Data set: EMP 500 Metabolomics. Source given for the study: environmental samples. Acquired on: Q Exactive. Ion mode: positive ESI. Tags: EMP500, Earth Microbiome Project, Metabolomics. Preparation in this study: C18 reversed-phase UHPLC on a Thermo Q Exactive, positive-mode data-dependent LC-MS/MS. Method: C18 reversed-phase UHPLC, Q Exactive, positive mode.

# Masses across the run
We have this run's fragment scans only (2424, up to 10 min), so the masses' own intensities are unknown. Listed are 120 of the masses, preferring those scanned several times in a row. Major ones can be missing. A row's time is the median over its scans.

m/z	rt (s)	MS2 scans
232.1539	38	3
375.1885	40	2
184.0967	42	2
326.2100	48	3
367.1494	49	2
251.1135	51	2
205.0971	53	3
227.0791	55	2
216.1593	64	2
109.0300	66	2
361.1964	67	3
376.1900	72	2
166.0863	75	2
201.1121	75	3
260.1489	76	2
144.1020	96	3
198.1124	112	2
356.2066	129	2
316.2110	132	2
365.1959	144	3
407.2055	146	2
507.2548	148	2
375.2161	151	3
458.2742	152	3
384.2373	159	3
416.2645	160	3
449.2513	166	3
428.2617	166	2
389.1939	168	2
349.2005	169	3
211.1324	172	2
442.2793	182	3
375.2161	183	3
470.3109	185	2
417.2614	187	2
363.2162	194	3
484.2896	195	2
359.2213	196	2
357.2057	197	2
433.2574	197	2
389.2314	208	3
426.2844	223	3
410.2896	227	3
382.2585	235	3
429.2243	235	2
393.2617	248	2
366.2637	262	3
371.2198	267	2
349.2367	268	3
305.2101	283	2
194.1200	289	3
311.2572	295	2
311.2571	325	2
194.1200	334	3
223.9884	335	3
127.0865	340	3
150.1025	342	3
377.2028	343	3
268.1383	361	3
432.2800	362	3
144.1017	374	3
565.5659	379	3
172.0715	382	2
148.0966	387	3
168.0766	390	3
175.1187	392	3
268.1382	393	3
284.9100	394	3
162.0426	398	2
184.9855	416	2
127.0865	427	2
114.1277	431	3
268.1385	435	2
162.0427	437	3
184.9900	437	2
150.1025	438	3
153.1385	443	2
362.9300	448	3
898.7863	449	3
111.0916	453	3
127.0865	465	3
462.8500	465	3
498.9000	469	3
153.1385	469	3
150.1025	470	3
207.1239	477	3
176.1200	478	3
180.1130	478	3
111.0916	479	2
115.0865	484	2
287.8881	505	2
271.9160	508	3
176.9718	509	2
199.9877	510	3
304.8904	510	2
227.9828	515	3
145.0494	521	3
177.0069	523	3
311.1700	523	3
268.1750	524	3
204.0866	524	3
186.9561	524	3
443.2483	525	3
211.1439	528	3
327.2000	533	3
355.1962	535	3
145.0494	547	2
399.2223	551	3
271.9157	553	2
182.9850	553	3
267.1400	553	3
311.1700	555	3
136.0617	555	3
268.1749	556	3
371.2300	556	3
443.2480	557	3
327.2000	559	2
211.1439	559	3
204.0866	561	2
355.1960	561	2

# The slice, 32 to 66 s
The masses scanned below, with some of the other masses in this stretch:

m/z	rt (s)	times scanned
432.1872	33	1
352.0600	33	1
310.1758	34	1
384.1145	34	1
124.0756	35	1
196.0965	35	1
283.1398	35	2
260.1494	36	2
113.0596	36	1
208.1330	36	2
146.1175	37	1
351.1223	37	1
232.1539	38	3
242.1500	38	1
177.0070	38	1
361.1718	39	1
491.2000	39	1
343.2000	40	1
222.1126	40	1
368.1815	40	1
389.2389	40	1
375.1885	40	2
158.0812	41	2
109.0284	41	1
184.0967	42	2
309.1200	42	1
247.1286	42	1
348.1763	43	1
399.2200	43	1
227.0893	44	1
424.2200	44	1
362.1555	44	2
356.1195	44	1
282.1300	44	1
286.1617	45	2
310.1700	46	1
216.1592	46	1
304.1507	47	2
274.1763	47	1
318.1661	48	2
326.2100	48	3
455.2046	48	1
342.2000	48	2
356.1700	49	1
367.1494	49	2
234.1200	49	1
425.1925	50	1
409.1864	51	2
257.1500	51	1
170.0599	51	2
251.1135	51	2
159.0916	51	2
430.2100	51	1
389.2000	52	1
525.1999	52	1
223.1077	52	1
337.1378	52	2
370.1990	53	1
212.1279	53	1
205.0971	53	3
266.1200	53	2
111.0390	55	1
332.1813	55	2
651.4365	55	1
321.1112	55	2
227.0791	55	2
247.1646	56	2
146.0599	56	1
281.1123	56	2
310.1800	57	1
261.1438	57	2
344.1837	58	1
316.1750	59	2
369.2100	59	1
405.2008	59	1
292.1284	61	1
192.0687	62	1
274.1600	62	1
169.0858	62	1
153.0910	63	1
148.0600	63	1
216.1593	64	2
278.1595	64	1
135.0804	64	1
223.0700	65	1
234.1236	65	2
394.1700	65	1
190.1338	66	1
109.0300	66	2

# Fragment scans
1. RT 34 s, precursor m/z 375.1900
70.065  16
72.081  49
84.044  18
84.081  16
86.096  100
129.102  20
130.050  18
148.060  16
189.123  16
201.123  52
Ion formula probably C20H27N2O5+. This scan alone may not settle the call.
Annotated peaks:
201.123 C9H17N2O3+
189.123 C8H17N2O3+
148.060 C5H10NO4+
130.050 C5H8NO3+
129.102 C6H13N2O+
86.096 C5H12N+
84.081 C5H10N+
84.044 C4H6NO+
72.081 C4H10N+
70.065 C4H8N+

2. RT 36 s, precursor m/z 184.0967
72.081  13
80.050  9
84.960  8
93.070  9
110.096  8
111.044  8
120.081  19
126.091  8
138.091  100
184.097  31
Likely formula C9H13NO3 ([M+H]+, ion C9H14NO3+).
Annotated peaks:
184.097 C9H14NO3+ (precursor)
138.091 C8H12NO+ loss of CH2O2
126.091 C7H12NO+ loss of C2H2O2
120.081 C8H10N+ loss of CH2O2 + H2O
111.044 C6H7O2+ loss of C3H7NO
110.096 C7H12N+ loss of C2H2O3
93.070 C7H9+ loss of C2H5NO3
80.050 C5H6N+
72.081 C4H10N+

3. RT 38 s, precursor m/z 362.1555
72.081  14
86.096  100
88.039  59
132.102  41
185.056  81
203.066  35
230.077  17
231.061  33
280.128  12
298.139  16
Likely formula C14H23N3O8 ([M+H]+, ion C14H24N3O8+). Class: Polypeptides.
Annotated peaks:
298.139 C13H20N3O5+ loss of CH2O2 + H2O
280.128 C13H18N3O4+
231.061 C8H11N2O6+
230.077 C8H12N3O5+
203.066 C7H11N2O5+
185.056 C7H9N2O4+
132.102 C6H14NO2+
88.039 C3H6NO2+
86.096 C5H12N+
72.081 C4H10N+
Structure candidates for C14H23N3O8 [M+H]+, most likely first:
Asp-Asp-Leu, CC(C)CC(NC(=O)C(CC(=O)O)NC(=O)C(N)CC(=O)O)C(=O)O: 0.14
Asp-Asp-Ile, CCC(C)C(NC(=O)C(CC(=O)O)NC(=O)C(N)CC(=O)O)C(=O)O: 0.13
none of these: 0.73

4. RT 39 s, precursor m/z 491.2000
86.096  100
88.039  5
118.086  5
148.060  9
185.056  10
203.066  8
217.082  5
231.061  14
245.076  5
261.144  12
Ion formula probably C19H31N4O11+.
Annotated peaks:
261.144 C11H21N2O5+
245.076 C9H13N2O6+
231.061 C8H11N2O6+
217.082 C8H13N2O5+
203.066 C7H11N2O5+
185.056 C7H9N2O4+
148.060 C5H10NO4+
118.086 C5H12NO2+
88.039 C3H6NO2+
86.096 C5H12N+

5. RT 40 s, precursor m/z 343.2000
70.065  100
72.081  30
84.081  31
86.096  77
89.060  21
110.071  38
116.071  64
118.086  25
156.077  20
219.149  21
Fragments with one fitting formula: 118.086 C5H12NO2+, 116.071 C5H10NO2+, 110.071 C5H8N3+, 89.060 C4H9O2+, 86.096 C5H12N+, 84.081 C5H10N+, 72.081 C4H10N+, 70.065 C4H8N+. Formula: undetermined. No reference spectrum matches.

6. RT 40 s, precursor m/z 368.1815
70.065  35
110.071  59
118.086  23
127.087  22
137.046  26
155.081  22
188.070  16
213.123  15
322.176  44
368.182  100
Neutral losses: CH2O2 to 322.176. Formula candidates: C17H26N3O6+, score 0.80. If right, neutral C17H25N3O6, [M+H]+. Assuming C17H26N3O6+: fragments: 322.176 C16H24N3O4+, 213.123 C10H17N2O3+, 188.070 C11H10NO2+, 155.081 C7H11N2O2+, 127.087 C6H11N2O+, 118.086 C5H12NO2+, 110.071 C5H8N3+, 70.065 C4H8N+. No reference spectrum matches.

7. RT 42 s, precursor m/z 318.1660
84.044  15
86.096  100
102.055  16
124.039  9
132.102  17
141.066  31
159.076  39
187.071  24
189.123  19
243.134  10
Likely formula C13H23N3O6 ([M+H]+, ion C13H24N3O6+).
Annotated peaks:
243.134 C11H19N2O4+ loss of C2H5NO2
189.123 C8H17N2O3+
187.071 C7H11N2O4+
159.076 C6H11N2O3+
141.066 C6H9N2O2+
132.102 C6H14NO2+
124.039 C6H6NO2+
102.055 C4H8NO2+
86.096 C5H12N+
84.044 C4H6NO+
Structure candidates for C13H23N3O6 [M+H]+, most likely first:
Glu-Gly-Ile, CCC(C)C(NC(=O)CNC(=O)C(N)CCC(=O)O)C(=O)O: 0.09
Glu-Gly-Leu, CC(C)CC(NC(=O)CNC(=O)C(N)CCC(=O)O)C(=O)O: 0.04
Gly-Glu-Ile, CCC(C)C(NC(=O)C(CCC(=O)O)NC(=O)CN)C(=O)O: 0.04
Gly-Glu-Leu, CC(C)CC(NC(=O)C(CCC(=O)O)NC(=O)CN)C(=O)O: 0.03
none of these: 0.80

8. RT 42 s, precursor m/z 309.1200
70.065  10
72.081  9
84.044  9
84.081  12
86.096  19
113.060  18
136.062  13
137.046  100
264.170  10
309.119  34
Fragments with one fitting formula: 137.046 C5H5N4O+, 136.062 C5H6N5+, 86.096 C5H12N+, 84.081 C5H10N+, 84.044 C4H6NO+, 72.081 C4H10N+, 70.065 C4H8N+. Formula: undetermined. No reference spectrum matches.

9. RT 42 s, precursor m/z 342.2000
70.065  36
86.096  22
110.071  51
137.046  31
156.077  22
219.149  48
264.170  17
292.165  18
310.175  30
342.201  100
Ion formula probably C16H28N3O5+.
Annotated peaks:
342.201 C16H28N3O5+ (precursor)
310.175 C15H24N3O4+ loss of CH4O
292.165 C15H22N3O3+
264.170 C14H22N3O2+ loss of C2H6O3
219.149 C13H19N2O+
156.077 C6H10N3O2+
110.071 C5H8N3+
86.096 C5H12N+
70.065 C4H8N+

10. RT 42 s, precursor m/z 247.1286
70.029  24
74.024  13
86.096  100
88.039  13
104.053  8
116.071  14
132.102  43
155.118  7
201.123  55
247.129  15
Likely formula C10H18N2O5 ([M+H]+, ion C10H19N2O5+).
Annotated peaks:
247.129 C10H19N2O5+ (precursor)
201.123 C9H17N2O3+ loss of CH2O2
155.118 C8H15N2O+ loss of C2H4O4
132.102 C6H14NO2+
116.071 C5H10NO2+
88.039 C3H6NO2+
86.096 C5H12N+
74.024 C2H4NO2+
70.029 C3H4NO+
Structure candidates for C10H18N2O5 [M+H]+, most likely first:
beta-Aspartylleucine, CC(C)CC(NC(=O)CC(N)C(=O)O)C(=O)O: 0.43
Asp-Ile, CCC(C)C(NC(=O)C(N)CC(=O)O)C(=O)O: 0.03
none of these: 0.54

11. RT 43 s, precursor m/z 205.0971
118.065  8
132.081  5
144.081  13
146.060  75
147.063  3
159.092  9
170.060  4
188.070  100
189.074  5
[M+H]+, C11H12N2O2, C(c1c[nH]c2ccccc12)C(N)C(=O)O, Tryptophan [level 2] The isomer O=C(O)CNCc1c[nH]c2ccccc12 fits about as well. Class: Organoheterocyclic compounds / Indoles and derivatives.
Annotated peaks:
188.070 C11H10NO2+ loss of NH3
170.060 C11H8NO+ loss of H2O + NH3
159.092 C10H11N2+ loss of CH2O2
146.060 C9H8NO+ loss of C2H5NO
144.081 C10H10N+ loss of CH3NO2
132.081 C9H10N+ loss of C2H3NO2
118.065 C8H8N+ loss of C3H5NO2

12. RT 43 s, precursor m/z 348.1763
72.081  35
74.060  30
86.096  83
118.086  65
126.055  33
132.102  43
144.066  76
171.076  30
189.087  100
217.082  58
Likely formula C14H25N3O7 ([M+H]+, ion C14H26N3O7+).
Annotated peaks:
217.082 C8H13N2O5+
189.087 C7H13N2O4+
171.076 C7H11N2O3+
144.066 C6H10NO3+
132.102 C6H14NO2+
126.055 C6H8NO2+
118.086 C5H12NO2+
86.096 C5H12N+
74.060 C3H8NO+
72.081 C4H10N+
Structure candidates for C14H25N3O7 [M+H]+, most likely first:
Asp-Thr-Leu, CC(C)CC(NC(=O)C(NC(=O)C(N)CC(=O)O)C(C)O)C(=O)O: 0.09
Asp-Thr-Ile, CCC(C)C(NC(=O)C(NC(=O)C(N)CC(=O)O)C(C)O)C(=O)O: 0.08
none of these: 0.83

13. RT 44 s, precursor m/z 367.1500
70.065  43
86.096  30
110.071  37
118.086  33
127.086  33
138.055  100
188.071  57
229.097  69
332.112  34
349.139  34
[M+H]+ of C17H22N2O7; a weak lead is 1-beta-D-Glucopyranosyl-L-tryptophan, NC(Cc1cn(C2OC(CO)C(O)C(O)C2O)c2ccccc12)C(=O)O or something close to it.
Annotated peaks:
349.139 C17H21N2O6+ loss of H2O
332.112 C17H18NO6+ loss of H2O + NH3
229.097 C13H13N2O2+
188.071 C11H10NO2+
138.055 C7H8NO2+
127.086 C6H11N2O+
118.086 C5H12NO2+
86.096 C5H12N+
70.065 C4H8N+
Structure candidates for C17H22N2O7 [M+H]+, most likely first:
1-beta-D-Glucopyranosyl-L-tryptophan, NC(Cc1cn(C2OC(CO)C(O)C(O)C2O)c2ccccc12)C(=O)O: 0.32
Tryptophan 2-C-mannoside, NC(Cc1c(C2OC(CO)C(O)C(O)C2O)[nH]c2ccccc12)C(=O)O: 0.05
none of these: 0.63

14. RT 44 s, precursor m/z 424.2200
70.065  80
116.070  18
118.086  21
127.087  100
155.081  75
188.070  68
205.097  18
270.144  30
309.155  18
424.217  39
[M+H]+ of C19H29N5O6; probably NCC(=O)N1CCCC1C(=O)N1CCCC1C(=O)NCC(=O)N1CCCC1C(=O)O or a near isomer. Class: Polypeptides.
Annotated peaks:
424.217 C19H30N5O6+ (precursor)
309.155 C14H21N4O4+
270.144 C12H20N3O4+
205.097 C11H13N2O2+
188.070 C11H10NO2+
155.081 C7H11N2O2+
127.087 C6H11N2O+
118.086 C5H12NO2+
116.070 C5H10NO2+
70.065 C4H8N+

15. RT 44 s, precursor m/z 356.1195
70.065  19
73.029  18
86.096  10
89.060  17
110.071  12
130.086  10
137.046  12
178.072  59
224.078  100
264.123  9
Likely formula C13H17N5O7 ([M+H]+, ion C13H18N5O7+).
Annotated peaks:
224.078 C8H10N5O3+
178.072 C7H8N5O+
137.046 C5H5N4O+
130.086 C6H12NO2+
110.071 C5H8N3+
89.060 C4H9O2+
86.096 C5H12N+
73.029 C3H5O2+
70.065 C4H8N+
Structure candidates for C13H17N5O7 [M+H]+, most likely first:
CC(Nc1nc(O)c2ncn(C3OC(CO)C(O)C3O)c2n1)C(=O)O: 0.39
Asperopterin A, Cn1c(=O)c(COC2OC(CO)C(O)C2O)nc2c(O)nc(=N)[nH]c21: 0.06
CC1(O)Nc2nc3c(ncn3C3OC(CO)C(O)C3O)c(=O)n2C1O: 0.04
none of these: 0.51

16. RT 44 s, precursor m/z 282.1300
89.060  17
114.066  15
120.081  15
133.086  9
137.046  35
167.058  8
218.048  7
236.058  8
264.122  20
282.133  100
The ion is C12H21NNaO5+. This ion alone may not settle the call.

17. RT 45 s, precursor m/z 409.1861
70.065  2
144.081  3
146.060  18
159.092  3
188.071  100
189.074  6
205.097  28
Elutes with scan 11, and the two masses fit one molecule, C11H12N2O2, as [M+H]+ there and [2M+H]+ here. That would make the ion C22H25N4O4+.
Annotated peaks:
205.097 C11H13N2O2+
188.071 C11H10NO2+
146.060 C9H8NO+

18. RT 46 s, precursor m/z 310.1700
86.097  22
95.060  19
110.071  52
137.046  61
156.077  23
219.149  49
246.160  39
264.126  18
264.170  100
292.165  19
Fragments with one fitting formula: 110.071 C5H8N3+, 95.060 C5H7N2+, 86.097 C5H12N+. Formula: undetermined. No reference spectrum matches.

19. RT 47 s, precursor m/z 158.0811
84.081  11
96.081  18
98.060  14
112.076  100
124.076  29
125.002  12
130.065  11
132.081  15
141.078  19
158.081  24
The ion is C7H12NO3+.
Annotated peaks:
158.081 C7H12NO3+ (precursor)
112.076 C6H10NO+ loss of CH2O2
98.060 C5H8NO+ loss of C2H4O2
96.081 C6H10N+ loss of CH2O3
84.081 C5H10N+ loss of C2H2O3

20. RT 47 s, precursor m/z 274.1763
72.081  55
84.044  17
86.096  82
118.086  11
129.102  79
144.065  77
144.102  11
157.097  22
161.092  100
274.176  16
Level 3: related to the [M+H]+ ion of isoleucyl-lysine, CCC(C)C(N)C(=O)NC(CCCCN)C(=O)O, with +O -H2 (+13.9793 Da). Formula C12H23N3O4, [M+H]+. The link is tentative.
Annotated peaks:
274.176 C12H24N3O4+ (precursor)
161.092 C6H13N2O3+
157.097 C7H13N2O2+
144.065 C6H10NO3+
129.102 C6H13N2O+
86.096 C5H12N+
84.044 C4H6NO+
72.081 C4H10N+

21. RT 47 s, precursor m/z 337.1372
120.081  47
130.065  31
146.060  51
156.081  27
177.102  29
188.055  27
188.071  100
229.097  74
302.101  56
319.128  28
Likely formula C16H20N2O6 ([M+H]+, ion C16H21N2O6+).
Annotated peaks:
319.128 C16H19N2O5+ loss of H2O
302.101 C16H16NO5+ loss of H2O + NH3
229.097 C13H13N2O2+
188.071 C11H10NO2+
188.055 C7H10NO5+
177.102 C10H13N2O+
156.081 C11H10N+
146.060 C9H8NO+
130.065 C9H8N+
120.081 C8H10N+
Structure candidates for C16H20N2O6 [M+H]+, most likely first:
NC(Cc1cn(C2OCC(O)C(O)C2O)c2ccccc12)C(=O)O: 0.08
NC(Cc1c(C2OCC(O)C(O)C2O)[nH]c2ccccc12)C(=O)O: 0.08
NC(Cc1cn(C2OC(CO)C(O)C2O)c2ccccc12)C(=O)O (in silico): 0.05
O=C(O)C1Cc2c([nH]c3ccccc23)C(C(O)C(O)C(O)CO)N1: 0.05
none of these: 0.74

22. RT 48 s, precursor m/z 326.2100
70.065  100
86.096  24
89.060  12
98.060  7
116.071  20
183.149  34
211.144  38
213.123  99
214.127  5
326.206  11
Fragments with one fitting formula: 116.071 C5H10NO2+, 98.060 C5H8NO+, 89.060 C4H9O2+, 86.096 C5H12N+, 70.065 C4H8N+. Formula candidates: C13H32N3O4S+, score 0.09. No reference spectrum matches.

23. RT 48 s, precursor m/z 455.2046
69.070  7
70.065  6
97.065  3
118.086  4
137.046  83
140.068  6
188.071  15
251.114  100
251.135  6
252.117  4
Fragments with one fitting formula: 137.046 C5H5N4O+, 70.065 C4H8N+, 69.070 C5H9+. Formula: undetermined. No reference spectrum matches.

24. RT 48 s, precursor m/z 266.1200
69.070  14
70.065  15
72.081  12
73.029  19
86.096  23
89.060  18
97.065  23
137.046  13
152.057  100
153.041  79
Fragments with one fitting formula: 97.065 C6H9O+, 89.060 C4H9O2+, 86.096 C5H12N+, 73.029 C3H5O2+, 72.081 C4H10N+, 70.065 C4H8N+, 69.070 C5H9+. Formula: undetermined. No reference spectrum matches.

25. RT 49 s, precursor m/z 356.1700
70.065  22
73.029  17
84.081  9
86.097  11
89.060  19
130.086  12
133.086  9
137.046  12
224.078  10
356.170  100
Fragments with one fitting formula: 133.086 C6H13O3+, 130.086 C6H12NO2+, 89.060 C4H9O2+, 86.097 C5H12N+, 84.081 C5H10N+, 73.029 C3H5O2+, 70.065 C4H8N+. Formula: undetermined. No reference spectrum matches.

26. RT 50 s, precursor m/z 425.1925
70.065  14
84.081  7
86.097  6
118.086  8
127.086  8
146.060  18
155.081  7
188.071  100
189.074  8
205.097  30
Fragments with one fitting formula: 118.086 C5H12NO2+, 86.097 C5H12N+, 84.081 C5H10N+, 70.065 C4H8N+. Formula: undetermined. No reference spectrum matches.

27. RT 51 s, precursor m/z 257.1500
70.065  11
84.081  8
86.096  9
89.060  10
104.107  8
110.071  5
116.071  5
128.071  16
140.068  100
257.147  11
Elutes with scan 20, and the two masses fit one molecule, C12H23N3O4, as [M+H]+ there and [M+H-NH3]+ here. That would make the ion C12H21N2O4+.

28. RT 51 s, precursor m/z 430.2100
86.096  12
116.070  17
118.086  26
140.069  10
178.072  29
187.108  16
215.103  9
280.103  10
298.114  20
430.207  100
Fragments with one fitting formula: 118.086 C5H12NO2+, 116.070 C5H10NO2+, 86.096 C5H12N+. Formula: undetermined. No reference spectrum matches.

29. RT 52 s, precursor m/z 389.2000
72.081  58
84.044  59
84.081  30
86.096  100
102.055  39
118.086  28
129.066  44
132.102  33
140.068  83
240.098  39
Likely formula C16H28N4O7 ([M+H]+, ion C16H29N4O7+).
Annotated peaks:
240.098 C10H14N3O4+
132.102 C6H14NO2+
129.066 C5H9N2O2+
118.086 C5H12NO2+
102.055 C4H8NO2+
86.096 C5H12N+
84.081 C5H10N+
84.044 C4H6NO+
72.081 C4H10N+

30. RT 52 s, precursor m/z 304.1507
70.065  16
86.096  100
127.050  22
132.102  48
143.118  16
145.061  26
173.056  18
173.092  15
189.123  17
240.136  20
Likely formula C12H21N3O6 ([M+H]+, ion C12H22N3O6+). Class: Polypeptides.
Annotated peaks:
189.123 C8H17N2O3+
173.092 C7H13N2O3+
173.056 C6H9N2O4+
145.061 C5H9N2O3+
143.118 C7H15N2O+
132.102 C6H14NO2+
127.050 C5H7N2O2+
86.096 C5H12N+
70.065 C4H8N+
Structure candidates for C12H21N3O6 [M+H]+, most likely first:
Asp-Gly-Ile, CCC(C)C(NC(=O)CNC(=O)C(N)CC(=O)O)C(=O)O: 0.06
Asp-Gly-Leu, CC(C)CC(NC(=O)CNC(=O)C(N)CC(=O)O)C(=O)O: 0.05
none of these: 0.89

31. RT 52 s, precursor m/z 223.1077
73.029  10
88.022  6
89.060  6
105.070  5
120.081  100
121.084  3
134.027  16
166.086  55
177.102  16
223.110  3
[M+H]+ of Glycyl-L-phenylalanine (C11H14N2O3); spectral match. NCC(=O)NC(Cc1ccccc1)C(=O)O. (Organic acids and derivatives / Carboxylic acids and derivatives).
Annotated peaks:
223.110 C11H15N2O3+ (precursor)
177.102 C10H13N2O+ loss of CH2O2
166.086 C9H12NO2+ (piece *NC(Cc1ccccc1)C(=O)O)
120.081 C8H10N+ phenylalanine immonium

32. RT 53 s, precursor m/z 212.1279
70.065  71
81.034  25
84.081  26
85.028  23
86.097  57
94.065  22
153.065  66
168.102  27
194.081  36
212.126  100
Fragments with one fitting formula: 94.065 C6H8N+, 86.097 C5H12N+, 85.028 C4H5O2+, 84.081 C5H10N+, 81.034 C5H5O+, 70.065 C4H8N+. Formula: undetermined. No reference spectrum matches.

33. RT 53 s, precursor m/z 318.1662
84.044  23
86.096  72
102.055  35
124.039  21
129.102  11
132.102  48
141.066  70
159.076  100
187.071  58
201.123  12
[M+H]+ of C13H23N3O6; a weak lead is Gly-Glu-Leu, CC(C)CC(NC(=O)C(CCC(=O)O)NC(=O)CN)C(=O)O or something close to it. Class: Carboxylic acids and derivatives.
Annotated peaks:
201.123 C9H17N2O3+
187.071 C7H11N2O4+
159.076 C6H11N2O3+
141.066 C6H9N2O2+
132.102 C6H14NO2+
129.102 C6H13N2O+
124.039 C6H6NO2+
102.055 C4H8NO2+
86.096 C5H12N+
84.044 C4H6NO+
Structure candidates for C13H23N3O6 [M+H]+, most likely first:
Gly-Glu-Leu, CC(C)CC(NC(=O)C(CCC(=O)O)NC(=O)CN)C(=O)O: 0.33
Gly-Glu-Ile, CCC(C)C(NC(=O)C(CCC(=O)O)NC(=O)CN)C(=O)O: 0.09
none of these: 0.58

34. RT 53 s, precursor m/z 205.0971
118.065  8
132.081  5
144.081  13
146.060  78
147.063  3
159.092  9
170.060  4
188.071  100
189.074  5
[M+H]+ of Tryptophan (C11H12N2O2); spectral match. NC(Cc1c[nH]c2ccccc12)C(=O)O Ambiguous: O=C(O)CNCc1c[nH]c2ccccc12 fits too. Compound class: Organoheterocyclic compounds / Indoles and derivatives.
Annotated peaks:
188.071 C11H10NO2+ loss of NH3
170.060 C11H8NO+ loss of H2O + NH3
159.092 C10H11N2+ loss of CH2O2
146.060 C9H8NO+ loss of C2H5NO
144.081 C10H10N+ loss of CH3NO2
132.081 C9H10N+ loss of C2H3NO2
118.065 C8H8N+ loss of C3H5NO2

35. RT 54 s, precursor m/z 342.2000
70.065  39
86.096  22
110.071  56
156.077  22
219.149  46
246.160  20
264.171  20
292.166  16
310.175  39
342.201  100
Ion formula probably C16H28N3O5+.
Annotated peaks:
342.201 C16H28N3O5+ (precursor)
310.175 C15H24N3O4+ loss of CH4O
292.166 C15H22N3O3+
264.171 C14H22N3O2+ loss of C2H6O3
246.160 C14H20N3O+
219.149 C13H19N2O+
156.077 C6H10N3O2+
110.071 C5H8N3+
86.096 C5H12N+
70.065 C4H8N+

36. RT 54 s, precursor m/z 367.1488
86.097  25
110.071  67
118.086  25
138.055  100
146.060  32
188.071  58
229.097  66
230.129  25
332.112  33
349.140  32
Likely formula C17H22N2O7 ([M+H]+, ion C17H23N2O7+).
Annotated peaks:
349.140 C17H21N2O6+ loss of H2O
332.112 C17H18NO6+ loss of H2O + NH3
229.097 C13H13N2O2+
188.071 C11H10NO2+
146.060 C9H8NO+
138.055 C7H8NO2+
118.086 C5H12NO2+
86.097 C5H12N+
Structure candidates for C17H22N2O7 [M+H]+, most likely first:
1-beta-D-Glucopyranosyl-L-tryptophan, NC(Cc1cn(C2OC(CO)C(O)C(O)C2O)c2ccccc12)C(=O)O: 0.09
Tryptophan 2-C-mannoside, NC(Cc1c(C2OC(CO)C(O)C(O)C2O)[nH]c2ccccc12)C(=O)O: 0.06
none of these: 0.85

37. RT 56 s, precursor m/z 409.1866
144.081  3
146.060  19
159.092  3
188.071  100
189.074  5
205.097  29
This mass peaks at the same time as that of scan 11, and together they fit one molecule, C11H12N2O2, as [M+H]+ there and [2M+H]+ here. The ion is then C22H25N4O4+.
Annotated peaks:
205.097 C11H13N2O2+
188.071 C11H10NO2+
146.060 C9H8NO+

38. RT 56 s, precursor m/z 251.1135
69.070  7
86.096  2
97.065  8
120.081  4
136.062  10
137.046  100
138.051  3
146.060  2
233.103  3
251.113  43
Likely formula C11H14N4O3 ([M+H]+, ion C11H15N4O3+).
Annotated peaks:
251.113 C11H15N4O3+ (precursor)
137.046 C5H5N4O+
120.081 C8H10N+
97.065 C6H9O+
69.070 C5H9+
Structure candidates for C11H14N4O3 [M+H]+, most likely first:
O=C(O)CCCCCn1cnc2c(=O)[nH]cnc21 (in silico): 0.18
Aristeromycin M, CC1CC(n2cnc3c(=O)[nH]cnc32)C(O)C1O: 0.06
none of these: 0.76

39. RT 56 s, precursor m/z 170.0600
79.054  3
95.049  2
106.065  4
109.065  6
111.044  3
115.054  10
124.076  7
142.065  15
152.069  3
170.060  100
Likely formula C11H7NO ([M+H]+, ion C11H8NO+).

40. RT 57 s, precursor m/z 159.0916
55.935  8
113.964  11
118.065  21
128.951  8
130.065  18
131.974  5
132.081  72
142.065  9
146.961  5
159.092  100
Likely formula C10H10N2 ([M+H]+, ion C10H11N2+).
Annotated peaks:
159.092 C10H11N2+ (precursor)
142.065 C10H8N+ loss of NH3
132.081 C9H10N+ loss of HCN
130.065 C9H8N+ loss of CH3N
118.065 C8H8N+ loss of C2H3N
Structure candidates for C10H10N2 [M+H]+, most likely first:
2-(1H-indol-3-yl)ethanimine, N=CCc1c[nH]c2ccccc12: 0.35
1,2,3,4-tetrahydropyrrolo[2,3-b]indole, c1ccc2c3c([nH]c2c1)NCC3: 0.05
none of these: 0.60

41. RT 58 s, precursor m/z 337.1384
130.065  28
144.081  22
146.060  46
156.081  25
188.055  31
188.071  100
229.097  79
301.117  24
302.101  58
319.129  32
Likely formula C16H20N2O6 ([M+H]+, ion C16H21N2O6+).
Annotated peaks:
319.129 C16H19N2O5+ loss of H2O
302.101 C16H16NO5+ loss of H2O + NH3
301.117 C16H17N2O4+ loss of 2 H2O
229.097 C13H13N2O2+
188.071 C11H10NO2+
188.055 C7H10NO5+
156.081 C11H10N+
146.060 C9H8NO+
144.081 C10H10N+
130.065 C9H8N+

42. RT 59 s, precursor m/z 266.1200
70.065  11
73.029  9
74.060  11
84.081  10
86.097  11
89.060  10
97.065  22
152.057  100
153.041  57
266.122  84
Fragments with one fitting formula: 97.065 C6H9O+, 89.060 C4H9O2+, 86.097 C5H12N+, 84.081 C5H10N+, 74.060 C3H8NO+, 73.029 C3H5O2+, 70.065 C4H8N+. Formula: undetermined. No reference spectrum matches.

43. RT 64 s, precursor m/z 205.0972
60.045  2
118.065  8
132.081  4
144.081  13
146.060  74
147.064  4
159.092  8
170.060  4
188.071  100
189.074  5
Level 2: Tryptophan | C11H12N2O2 | [M+H]+ | NC(Cc1c[nH]c2ccccc12)C(=O)O Could also be O=C(O)CNCc1c[nH]c2ccccc12. (Organoheterocyclic compounds > Indoles and derivatives).
Annotated peaks:
188.071 C11H10NO2+ loss of NH3
170.060 C11H8NO+ loss of H2O + NH3
159.092 C10H11N2+ loss of CH2O2
146.060 C9H8NO+ loss of C2H5NO
144.081 C10H10N+ loss of CH3NO2
132.081 C9H10N+ loss of C2H3NO2
118.065 C8H8N+ loss of C3H5NO2

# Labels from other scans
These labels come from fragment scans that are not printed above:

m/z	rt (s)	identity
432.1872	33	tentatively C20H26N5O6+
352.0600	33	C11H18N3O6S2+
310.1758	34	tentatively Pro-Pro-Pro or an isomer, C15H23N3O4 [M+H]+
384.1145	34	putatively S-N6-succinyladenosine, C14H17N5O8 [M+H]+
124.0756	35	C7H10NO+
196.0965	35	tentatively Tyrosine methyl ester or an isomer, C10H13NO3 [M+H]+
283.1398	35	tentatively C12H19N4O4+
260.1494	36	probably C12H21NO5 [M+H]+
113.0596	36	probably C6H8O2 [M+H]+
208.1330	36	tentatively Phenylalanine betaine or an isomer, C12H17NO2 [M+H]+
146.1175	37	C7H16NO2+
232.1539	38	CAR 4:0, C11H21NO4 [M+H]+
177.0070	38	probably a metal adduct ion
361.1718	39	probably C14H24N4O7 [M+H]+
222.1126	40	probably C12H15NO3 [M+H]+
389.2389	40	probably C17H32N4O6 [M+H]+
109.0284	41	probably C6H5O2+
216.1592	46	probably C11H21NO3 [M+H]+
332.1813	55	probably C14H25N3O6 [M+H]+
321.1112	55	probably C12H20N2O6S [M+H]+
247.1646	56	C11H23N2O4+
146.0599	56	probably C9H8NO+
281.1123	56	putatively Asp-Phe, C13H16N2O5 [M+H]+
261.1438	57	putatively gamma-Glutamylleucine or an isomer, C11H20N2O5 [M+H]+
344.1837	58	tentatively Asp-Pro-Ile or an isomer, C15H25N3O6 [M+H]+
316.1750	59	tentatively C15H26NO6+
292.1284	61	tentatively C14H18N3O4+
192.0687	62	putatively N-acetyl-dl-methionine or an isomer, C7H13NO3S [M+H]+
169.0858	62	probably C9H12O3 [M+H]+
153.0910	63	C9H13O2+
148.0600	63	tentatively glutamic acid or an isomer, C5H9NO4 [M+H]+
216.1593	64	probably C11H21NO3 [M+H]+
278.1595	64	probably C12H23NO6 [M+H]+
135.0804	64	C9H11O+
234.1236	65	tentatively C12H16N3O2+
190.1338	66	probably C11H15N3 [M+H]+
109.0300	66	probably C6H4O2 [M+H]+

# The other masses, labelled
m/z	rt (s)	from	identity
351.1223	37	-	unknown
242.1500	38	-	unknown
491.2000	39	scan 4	tentatively C19H31N4O11+
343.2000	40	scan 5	unknown
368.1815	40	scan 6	unknown
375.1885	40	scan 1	tentatively C20H27N2O5+
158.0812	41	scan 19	C7H12NO3+
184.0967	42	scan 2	probably C9H13NO3 [M+H]+
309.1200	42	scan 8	unknown
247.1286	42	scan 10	probably C10H18N2O5 [M+H]+
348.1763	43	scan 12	probably C14H25N3O7 [M+H]+
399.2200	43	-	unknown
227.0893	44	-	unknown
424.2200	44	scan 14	likely NCC(=O)N1CCCC1C(=O)N1CCCC1C(=O)NCC(=O)N1CCCC1C(=O)O or an isomer, C19H29N5O6 [M+H]+
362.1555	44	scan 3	probably C14H23N3O8 [M+H]+
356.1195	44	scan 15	probably C13H17N5O7 [M+H]+
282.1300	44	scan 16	probably C12H21NNaO5+
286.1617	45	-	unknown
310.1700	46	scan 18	unknown
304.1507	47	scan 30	probably C12H21N3O6 [M+H]+
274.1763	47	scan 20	probably C12H23N3O4 [M+H]+
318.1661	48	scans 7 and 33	tentatively Gly-Glu-Leu or an isomer, C13H23N3O6 [M+H]+
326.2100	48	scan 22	unknown
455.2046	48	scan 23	unknown
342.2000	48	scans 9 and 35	tentatively C16H28N3O5+
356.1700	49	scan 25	unknown
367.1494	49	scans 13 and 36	tentatively 1-beta-D-Glucopyranosyl-L-tryptophan or an isomer, C17H22N2O7 [M+H]+
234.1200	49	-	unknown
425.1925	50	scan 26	unknown
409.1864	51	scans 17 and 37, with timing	probably [2M+H]+ of the molecule that gives 205.0971 (putatively Tryptophan or an isomer)
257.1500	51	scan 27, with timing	probably [M+H-NH3]+ of the molecule that gives 274.1763 (C12H23N3O4)
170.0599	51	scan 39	probably C11H7NO [M+H]+
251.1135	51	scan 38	probably C11H14N4O3 [M+H]+
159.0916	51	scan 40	probably C10H10N2 [M+H]+
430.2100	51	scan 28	unknown
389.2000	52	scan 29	probably C16H28N4O7 [M+H]+
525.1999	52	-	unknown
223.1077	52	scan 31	putatively Glycyl-L-phenylalanine, C11H14N2O3 [M+H]+
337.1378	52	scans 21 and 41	probably C16H20N2O6 [M+H]+
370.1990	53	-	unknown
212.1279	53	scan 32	unknown
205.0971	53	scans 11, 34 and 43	putatively Tryptophan or an isomer, C11H12N2O2 [M+H]+
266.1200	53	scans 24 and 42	unknown
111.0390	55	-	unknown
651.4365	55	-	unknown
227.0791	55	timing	probably [M+Na]+ of the molecule that gives 205.0971 (putatively Tryptophan or an isomer)
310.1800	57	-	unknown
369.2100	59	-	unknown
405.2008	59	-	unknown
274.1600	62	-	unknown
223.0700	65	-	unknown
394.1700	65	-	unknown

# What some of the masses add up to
- At 47 s, 2 masses probably come from one molecule, C12H23N3O4: 274.1763 [M+H]+ and 257.1500 [M+H-NH3]+.
- At 53 s, 3 masses probably come from one molecule, putatively Tryptophan or an isomer (C11H12N2O2): 205.0971 [M+H]+, 227.0791 [M+Na]+ and 409.1864 [2M+H]+.